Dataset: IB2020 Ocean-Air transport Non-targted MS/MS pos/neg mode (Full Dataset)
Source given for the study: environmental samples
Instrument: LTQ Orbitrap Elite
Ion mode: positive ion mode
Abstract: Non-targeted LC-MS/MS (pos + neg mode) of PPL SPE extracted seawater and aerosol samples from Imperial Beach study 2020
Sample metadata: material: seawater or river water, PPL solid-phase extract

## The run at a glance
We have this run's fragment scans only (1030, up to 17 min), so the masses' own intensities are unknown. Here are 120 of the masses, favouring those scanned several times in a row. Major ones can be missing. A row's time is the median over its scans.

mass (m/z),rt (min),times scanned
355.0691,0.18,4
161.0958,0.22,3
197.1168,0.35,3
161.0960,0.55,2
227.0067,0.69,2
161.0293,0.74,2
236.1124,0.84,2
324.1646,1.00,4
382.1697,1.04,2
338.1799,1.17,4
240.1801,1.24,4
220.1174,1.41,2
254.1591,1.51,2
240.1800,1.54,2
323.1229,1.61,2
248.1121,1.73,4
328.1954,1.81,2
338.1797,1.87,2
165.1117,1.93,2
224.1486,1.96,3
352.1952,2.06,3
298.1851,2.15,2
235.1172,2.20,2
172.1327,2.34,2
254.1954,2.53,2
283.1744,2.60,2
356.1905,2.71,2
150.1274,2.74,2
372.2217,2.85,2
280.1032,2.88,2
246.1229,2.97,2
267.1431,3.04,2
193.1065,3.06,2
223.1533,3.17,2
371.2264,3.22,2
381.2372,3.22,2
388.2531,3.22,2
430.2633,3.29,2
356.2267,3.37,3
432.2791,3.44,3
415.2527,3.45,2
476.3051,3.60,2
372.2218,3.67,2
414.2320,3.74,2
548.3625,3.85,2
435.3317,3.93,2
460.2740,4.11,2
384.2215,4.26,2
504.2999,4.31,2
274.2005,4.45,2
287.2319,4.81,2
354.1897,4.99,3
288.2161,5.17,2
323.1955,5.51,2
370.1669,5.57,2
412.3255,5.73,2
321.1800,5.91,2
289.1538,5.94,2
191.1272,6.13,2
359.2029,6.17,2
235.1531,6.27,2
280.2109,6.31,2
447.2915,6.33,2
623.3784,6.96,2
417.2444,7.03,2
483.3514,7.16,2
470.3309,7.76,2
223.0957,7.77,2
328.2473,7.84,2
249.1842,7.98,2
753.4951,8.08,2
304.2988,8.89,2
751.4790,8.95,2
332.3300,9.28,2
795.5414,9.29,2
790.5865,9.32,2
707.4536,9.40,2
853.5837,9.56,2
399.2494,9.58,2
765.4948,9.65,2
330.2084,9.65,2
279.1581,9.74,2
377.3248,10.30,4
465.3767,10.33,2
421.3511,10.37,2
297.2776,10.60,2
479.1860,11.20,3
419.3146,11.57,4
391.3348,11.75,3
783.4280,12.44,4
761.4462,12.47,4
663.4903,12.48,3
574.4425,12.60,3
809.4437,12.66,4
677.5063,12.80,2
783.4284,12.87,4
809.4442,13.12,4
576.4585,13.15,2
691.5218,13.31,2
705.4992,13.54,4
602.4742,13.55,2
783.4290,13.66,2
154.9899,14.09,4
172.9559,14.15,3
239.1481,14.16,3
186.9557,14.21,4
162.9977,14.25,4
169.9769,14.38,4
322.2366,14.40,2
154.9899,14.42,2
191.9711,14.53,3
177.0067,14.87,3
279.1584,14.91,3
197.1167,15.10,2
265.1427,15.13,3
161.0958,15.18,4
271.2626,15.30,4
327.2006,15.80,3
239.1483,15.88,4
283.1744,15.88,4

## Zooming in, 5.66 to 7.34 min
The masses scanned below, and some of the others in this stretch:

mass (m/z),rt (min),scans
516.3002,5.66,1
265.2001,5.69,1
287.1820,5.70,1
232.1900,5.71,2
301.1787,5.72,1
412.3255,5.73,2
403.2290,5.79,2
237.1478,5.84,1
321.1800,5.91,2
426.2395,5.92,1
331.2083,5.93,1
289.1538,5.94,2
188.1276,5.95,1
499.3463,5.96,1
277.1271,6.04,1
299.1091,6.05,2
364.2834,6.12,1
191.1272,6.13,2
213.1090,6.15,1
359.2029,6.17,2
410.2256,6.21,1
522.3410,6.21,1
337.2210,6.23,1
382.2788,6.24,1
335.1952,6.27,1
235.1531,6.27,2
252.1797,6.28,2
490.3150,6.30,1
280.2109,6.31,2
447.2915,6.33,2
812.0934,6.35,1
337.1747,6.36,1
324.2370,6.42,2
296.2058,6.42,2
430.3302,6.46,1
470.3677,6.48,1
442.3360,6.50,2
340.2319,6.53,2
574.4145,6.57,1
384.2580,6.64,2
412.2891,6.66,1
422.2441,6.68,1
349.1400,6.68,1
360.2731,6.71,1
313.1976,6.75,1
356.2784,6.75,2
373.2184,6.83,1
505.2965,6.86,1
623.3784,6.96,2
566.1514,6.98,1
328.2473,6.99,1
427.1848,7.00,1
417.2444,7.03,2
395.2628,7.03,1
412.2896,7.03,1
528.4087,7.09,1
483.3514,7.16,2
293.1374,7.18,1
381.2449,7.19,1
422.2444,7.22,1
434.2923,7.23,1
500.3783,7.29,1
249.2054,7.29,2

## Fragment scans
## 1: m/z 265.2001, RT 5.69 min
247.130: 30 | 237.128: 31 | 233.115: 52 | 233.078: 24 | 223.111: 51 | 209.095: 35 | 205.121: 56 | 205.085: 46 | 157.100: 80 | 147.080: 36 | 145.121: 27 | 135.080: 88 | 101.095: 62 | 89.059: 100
C13H29O5+; most likely C13H28O5 as [M+H]+. No structure assigned.

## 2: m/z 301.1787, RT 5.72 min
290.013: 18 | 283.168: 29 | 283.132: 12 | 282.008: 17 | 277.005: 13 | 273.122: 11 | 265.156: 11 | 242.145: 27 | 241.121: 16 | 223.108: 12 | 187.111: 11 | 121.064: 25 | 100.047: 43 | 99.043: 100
C19H25O3+; most likely C19H24O3 as [M+H]+. No structure assigned. Estimated probability 0.86.
Annotated peaks: 99.043 C5H7O2+; 121.064 C8H9O+; 187.111 C13H15O+; 241.121 C16H17O2+ (C3H8O lost); 283.168 C19H23O2+ (H2O lost)
Structure candidates for C19H24O3 [M+H]+, most likely first: adrenosterone, CC12CC(=O)C3C(CCC4=CC(=O)CCC43C)C1CCC2=O (0.13); something else (0.87)

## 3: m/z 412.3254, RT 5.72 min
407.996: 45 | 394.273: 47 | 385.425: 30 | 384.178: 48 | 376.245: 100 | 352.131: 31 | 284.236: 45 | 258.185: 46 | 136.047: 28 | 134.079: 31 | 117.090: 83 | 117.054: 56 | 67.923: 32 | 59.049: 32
Composition C20H46NO7+; not identified further. A better scan would help confirm this.

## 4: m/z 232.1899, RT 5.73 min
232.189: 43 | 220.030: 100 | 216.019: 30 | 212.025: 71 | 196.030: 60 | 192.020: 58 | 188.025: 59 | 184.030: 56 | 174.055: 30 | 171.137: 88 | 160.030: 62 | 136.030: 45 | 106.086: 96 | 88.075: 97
C12H26NO3+; most likely C12H25NO3 as [M+H]+. No structure assigned.

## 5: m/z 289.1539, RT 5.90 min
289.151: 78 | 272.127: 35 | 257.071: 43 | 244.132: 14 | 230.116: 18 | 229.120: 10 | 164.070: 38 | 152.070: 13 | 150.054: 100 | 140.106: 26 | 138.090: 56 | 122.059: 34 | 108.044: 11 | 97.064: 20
Mass differences fit NH3 to 272.127, CH3NO to 244.132. By mass alone: 152.070 C8H10NO2+, 140.106 C8H14NO+, 138.090 C8H12NO+, 122.059 C7H8NO+, 108.044 C6H6NO+, 97.064 C6H9O+. Formula: undetermined. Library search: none.

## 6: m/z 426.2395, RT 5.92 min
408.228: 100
C23H37ClNO4+; most likely C23H36ClNO4 as [M+H]+. No structure assigned. Estimated probability 0.72.
Annotated peaks: 408.228 C23H35ClNO3+ (H2O lost)
Structure candidates for C23H36ClNO4 [M+H]+, most likely first: CC(=CCC1CCCC2(CCCC2C(C)C=CC(O)C=C(Cl)CCO)N1)C(=O)O (0.44); something else (0.56)

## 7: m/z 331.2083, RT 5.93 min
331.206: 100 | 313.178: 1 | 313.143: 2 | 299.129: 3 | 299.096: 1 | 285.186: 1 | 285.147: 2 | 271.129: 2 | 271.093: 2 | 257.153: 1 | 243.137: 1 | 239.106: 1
Probably not a sample metabolite as such: calcium adduct ion, CaC15H35N2OS+. Estimated probability 0.52.

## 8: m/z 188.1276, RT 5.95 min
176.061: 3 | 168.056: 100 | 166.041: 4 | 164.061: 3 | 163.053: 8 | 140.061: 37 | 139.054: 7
Best ion formula, uncertain: C9H18NO3+. A better scan would help confirm this.

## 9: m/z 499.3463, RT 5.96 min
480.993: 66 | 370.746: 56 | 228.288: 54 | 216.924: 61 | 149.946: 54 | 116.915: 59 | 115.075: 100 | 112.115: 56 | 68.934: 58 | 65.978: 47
Composition C24H51O10+; not identified further. A better scan would help confirm this.

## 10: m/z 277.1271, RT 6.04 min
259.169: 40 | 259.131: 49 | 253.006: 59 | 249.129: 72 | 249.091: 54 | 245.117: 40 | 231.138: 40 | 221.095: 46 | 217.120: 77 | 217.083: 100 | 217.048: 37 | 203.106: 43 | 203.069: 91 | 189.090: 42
Best ion formula, uncertain: C12H21O7+. A better scan would help confirm this.

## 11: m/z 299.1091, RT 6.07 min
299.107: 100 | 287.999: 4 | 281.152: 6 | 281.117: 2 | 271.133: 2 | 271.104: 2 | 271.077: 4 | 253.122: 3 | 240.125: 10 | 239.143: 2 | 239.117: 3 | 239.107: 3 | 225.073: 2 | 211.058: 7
Composition C12H20NaO7+; not identified further. A better scan would help confirm this.

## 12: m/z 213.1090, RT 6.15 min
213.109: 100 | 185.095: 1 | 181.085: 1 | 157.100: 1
Composition C9H18NaO4+; not identified further. Another ion of the same compound would help confirm this.

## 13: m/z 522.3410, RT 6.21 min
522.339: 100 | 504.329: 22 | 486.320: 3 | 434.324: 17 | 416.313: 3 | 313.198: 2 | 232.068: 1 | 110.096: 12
Best ion formula, uncertain: C29H48NO7+. Estimated probability 0.70.
Annotated peaks: 110.096 C7H12N+; 416.313 C26H42NO3+; 434.324 C26H44NO4+ (C3H4O3 lost); 504.329 C29H46NO6+ (H2O lost); 522.339 C29H48NO7+ precursor

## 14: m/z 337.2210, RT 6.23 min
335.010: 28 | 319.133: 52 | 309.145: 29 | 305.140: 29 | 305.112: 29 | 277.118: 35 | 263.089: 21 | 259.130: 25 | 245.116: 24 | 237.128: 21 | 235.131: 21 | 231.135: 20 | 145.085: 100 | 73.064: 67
Best ion formula, uncertain: C16H33O7+.

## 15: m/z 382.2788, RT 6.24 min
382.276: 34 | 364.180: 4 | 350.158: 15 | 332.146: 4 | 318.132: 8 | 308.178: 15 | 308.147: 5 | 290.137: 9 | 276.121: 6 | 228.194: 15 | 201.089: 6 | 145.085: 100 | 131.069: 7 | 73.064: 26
C18H40NO7+; most likely C18H36O7 as [M+NH4]+. No structure assigned. A better scan would help confirm this. Estimated probability 0.76.
Annotated peaks: 73.064 C4H9O+; 131.069 C6H11O3+; 145.085 C7H13O3+; 382.276 C18H40NO7+ precursor

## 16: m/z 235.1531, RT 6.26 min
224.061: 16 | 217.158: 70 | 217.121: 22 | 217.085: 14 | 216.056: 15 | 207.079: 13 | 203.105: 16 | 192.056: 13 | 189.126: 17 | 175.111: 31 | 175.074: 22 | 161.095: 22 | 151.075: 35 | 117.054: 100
C11H23O5+; most likely C11H22O5 as [M+H]+. No structure assigned.

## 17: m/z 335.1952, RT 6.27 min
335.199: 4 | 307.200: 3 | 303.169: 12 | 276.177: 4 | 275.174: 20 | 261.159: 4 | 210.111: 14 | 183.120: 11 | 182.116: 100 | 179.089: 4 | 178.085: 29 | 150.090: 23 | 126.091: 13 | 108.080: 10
C18H27N2O4+; most likely C18H26N2O4 as [M+H]+. No structure assigned. Estimated probability 0.85.
Annotated peaks: 108.080 C7H10N+; 126.091 C7H12NO+; 150.090 C9H12NO+; 178.085 C10H12NO2+; 182.116 C10H16NO2+; 210.111 C11H16NO3+; 261.159 C15H21N2O2+ (C3H6O2 lost); 275.174 C16H23N2O2+ (C2H4O2 lost); 303.169 C17H23N2O3+ (CH4O lost)

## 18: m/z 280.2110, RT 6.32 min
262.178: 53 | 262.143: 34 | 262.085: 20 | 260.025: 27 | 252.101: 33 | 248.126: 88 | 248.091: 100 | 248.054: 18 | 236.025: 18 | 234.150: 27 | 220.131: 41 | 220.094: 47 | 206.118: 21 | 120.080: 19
Formula: undetermined. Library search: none.

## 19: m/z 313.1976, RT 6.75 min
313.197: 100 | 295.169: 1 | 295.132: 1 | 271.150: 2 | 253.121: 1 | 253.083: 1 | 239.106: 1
Composition C15H30NaO5+; not identified further. Another ion of the same compound would help confirm this.

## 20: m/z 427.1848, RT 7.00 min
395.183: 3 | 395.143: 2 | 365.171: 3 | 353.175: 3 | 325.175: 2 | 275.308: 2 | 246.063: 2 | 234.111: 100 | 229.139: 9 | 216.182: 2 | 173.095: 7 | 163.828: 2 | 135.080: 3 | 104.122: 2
Best ion formula, uncertain: C23H27N2O6+. Estimated probability 0.54.
Annotated peaks: 173.095 C12H13O+; 234.111 C13H16NO3+

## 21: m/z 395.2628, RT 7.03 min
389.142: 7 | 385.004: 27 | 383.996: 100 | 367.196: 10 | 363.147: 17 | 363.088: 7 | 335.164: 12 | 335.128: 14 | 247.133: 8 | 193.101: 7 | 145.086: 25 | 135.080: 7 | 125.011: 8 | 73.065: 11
Best ion formula, uncertain: C19H39O8+. A better scan would help confirm this.

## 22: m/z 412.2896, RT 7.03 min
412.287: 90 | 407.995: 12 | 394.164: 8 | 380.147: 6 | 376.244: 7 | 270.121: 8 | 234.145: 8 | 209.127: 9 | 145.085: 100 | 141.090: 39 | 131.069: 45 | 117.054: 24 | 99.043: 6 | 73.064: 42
C19H42NO8+; most likely C19H38O8 as [M+NH4]+. No structure assigned. A better scan would help confirm this. Estimated probability 0.78.
Annotated peaks: 73.064 C4H9O+; 99.043 C5H7O2+; 117.054 C5H9O3+; 131.069 C6H11O3+; 141.090 C8H13O2+; 145.085 C7H13O3+; 412.287 C19H42NO8+ precursor

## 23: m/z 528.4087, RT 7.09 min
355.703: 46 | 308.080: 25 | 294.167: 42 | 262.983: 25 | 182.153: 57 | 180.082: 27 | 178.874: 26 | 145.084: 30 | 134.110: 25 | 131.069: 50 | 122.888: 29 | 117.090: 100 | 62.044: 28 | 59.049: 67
Composition C26H58NO9+; not identified further. A better scan would help confirm this.

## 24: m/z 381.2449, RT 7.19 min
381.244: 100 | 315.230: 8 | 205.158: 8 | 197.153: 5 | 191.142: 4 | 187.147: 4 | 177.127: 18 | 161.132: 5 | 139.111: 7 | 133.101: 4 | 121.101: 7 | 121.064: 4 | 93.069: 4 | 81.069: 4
Candidate ion formulas, none certain: C22H37O3S+, score 0.75. If C22H37O3S+: fragments: 315.230 C21H31O2+, 205.158 C14H21O+, 197.153 C12H21O2+, 191.142 C13H19O+, 187.147 C14H19+, 177.127 C12H17O+, 161.132 C12H17+, 139.111 C9H15O+, 133.101 C10H13+, 121.101 C9H13+, 121.064 C8H9O+, 93.069 C7H9+, 81.069 C6H9+. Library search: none.

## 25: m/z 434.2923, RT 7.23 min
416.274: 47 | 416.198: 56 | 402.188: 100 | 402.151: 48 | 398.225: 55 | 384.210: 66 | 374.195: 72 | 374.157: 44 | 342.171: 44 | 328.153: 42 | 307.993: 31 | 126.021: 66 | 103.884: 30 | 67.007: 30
Best ion formula, uncertain: C22H44NO5S+. A better scan would help confirm this.

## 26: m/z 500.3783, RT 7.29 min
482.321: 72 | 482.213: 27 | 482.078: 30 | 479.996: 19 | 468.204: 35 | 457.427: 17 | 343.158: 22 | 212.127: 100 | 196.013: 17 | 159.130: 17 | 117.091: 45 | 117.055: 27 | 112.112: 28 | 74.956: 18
Best ion formula, uncertain: C24H54NO9+. A better scan would help confirm this.

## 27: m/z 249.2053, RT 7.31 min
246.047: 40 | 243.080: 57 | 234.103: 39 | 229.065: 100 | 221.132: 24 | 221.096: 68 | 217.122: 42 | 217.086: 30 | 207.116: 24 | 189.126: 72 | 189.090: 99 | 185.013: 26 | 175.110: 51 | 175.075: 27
Best ion formula, uncertain: C13H29O4+. This spectrum alone may not be enough to confirm it.

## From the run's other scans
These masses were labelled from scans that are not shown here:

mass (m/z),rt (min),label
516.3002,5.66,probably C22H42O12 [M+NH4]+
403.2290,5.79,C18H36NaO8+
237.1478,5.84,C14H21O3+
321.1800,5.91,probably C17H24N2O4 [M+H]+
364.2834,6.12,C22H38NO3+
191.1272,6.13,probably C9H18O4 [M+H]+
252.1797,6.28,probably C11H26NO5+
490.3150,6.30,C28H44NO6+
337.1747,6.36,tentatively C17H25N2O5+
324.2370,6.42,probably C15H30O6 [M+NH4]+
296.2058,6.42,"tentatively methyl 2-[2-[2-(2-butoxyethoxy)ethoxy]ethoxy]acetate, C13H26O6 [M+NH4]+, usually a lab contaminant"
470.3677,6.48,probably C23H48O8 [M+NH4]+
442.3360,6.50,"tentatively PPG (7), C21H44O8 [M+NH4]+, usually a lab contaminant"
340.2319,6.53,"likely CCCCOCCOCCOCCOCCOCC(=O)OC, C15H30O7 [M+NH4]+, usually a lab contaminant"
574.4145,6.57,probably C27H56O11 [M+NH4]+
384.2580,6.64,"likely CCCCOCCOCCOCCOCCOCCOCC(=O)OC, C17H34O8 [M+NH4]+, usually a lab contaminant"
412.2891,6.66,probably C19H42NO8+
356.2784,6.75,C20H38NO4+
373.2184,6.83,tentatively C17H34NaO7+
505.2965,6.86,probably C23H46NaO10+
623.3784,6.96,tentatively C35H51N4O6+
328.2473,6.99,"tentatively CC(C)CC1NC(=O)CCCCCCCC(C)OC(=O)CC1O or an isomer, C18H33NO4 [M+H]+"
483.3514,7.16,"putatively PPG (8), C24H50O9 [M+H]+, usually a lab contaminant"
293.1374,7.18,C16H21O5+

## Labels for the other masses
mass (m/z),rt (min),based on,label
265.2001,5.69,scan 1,probably C13H28O5 [M+H]+
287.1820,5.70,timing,probably [M+Na]+ of the molecule that gives 265.2001 (C13H28O5)
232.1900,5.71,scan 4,probably C12H25NO3 [M+H]+
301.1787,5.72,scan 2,probably C19H24O3 [M+H]+
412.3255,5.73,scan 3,probably C20H46NO7+
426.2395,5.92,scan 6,probably C23H36ClNO4 [M+H]+
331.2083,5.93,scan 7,probably a calcium adduct ion
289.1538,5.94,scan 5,unlabelled
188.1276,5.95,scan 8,tentatively C9H18NO3+
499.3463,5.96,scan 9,probably C24H51O10+
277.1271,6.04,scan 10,tentatively C12H21O7+
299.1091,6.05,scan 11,probably C12H20NaO7+
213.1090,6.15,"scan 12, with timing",probably [M+Na]+ of the molecule that gives 191.1272 (C9H18O4)
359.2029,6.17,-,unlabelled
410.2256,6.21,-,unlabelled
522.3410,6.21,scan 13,tentatively C29H48NO7+
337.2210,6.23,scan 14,tentatively C16H33O7+
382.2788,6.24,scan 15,probably C18H36O7 [M+NH4]+
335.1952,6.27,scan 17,probably C18H26N2O4 [M+H]+
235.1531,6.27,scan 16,probably C11H22O5 [M+H]+
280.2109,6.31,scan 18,unlabelled
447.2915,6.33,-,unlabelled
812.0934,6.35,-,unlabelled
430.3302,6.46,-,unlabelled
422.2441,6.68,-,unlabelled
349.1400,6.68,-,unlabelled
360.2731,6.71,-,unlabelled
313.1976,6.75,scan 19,probably C15H30NaO5+
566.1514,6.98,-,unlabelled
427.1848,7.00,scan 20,tentatively C23H27N2O6+
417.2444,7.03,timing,probably [M+Na]+ of the molecule that gives 412.2896 (C19H38O8)
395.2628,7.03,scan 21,tentatively C19H39O8+
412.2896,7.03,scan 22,probably C19H38O8 [M+NH4]+
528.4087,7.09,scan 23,probably C26H58NO9+
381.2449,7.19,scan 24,unlabelled
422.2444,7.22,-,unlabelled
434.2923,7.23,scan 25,tentatively C22H44NO5S+
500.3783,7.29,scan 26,tentatively C24H54NO9+
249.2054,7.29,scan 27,tentatively C13H29O4+

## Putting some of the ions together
- At 5.69 min, 2 masses probably come from one molecule, C13H28O5: 265.2001 [M+H]+ and 287.1820 [M+Na]+.
- At 6.13 min, 2 masses probably come from one molecule, C9H18O4: 191.1272 [M+H]+ and 213.1090 [M+Na]+.
- At 7.03 min, 2 masses probably come from one molecule, C19H38O8: 412.2896 [M+NH4]+ and 417.2444 [M+Na]+.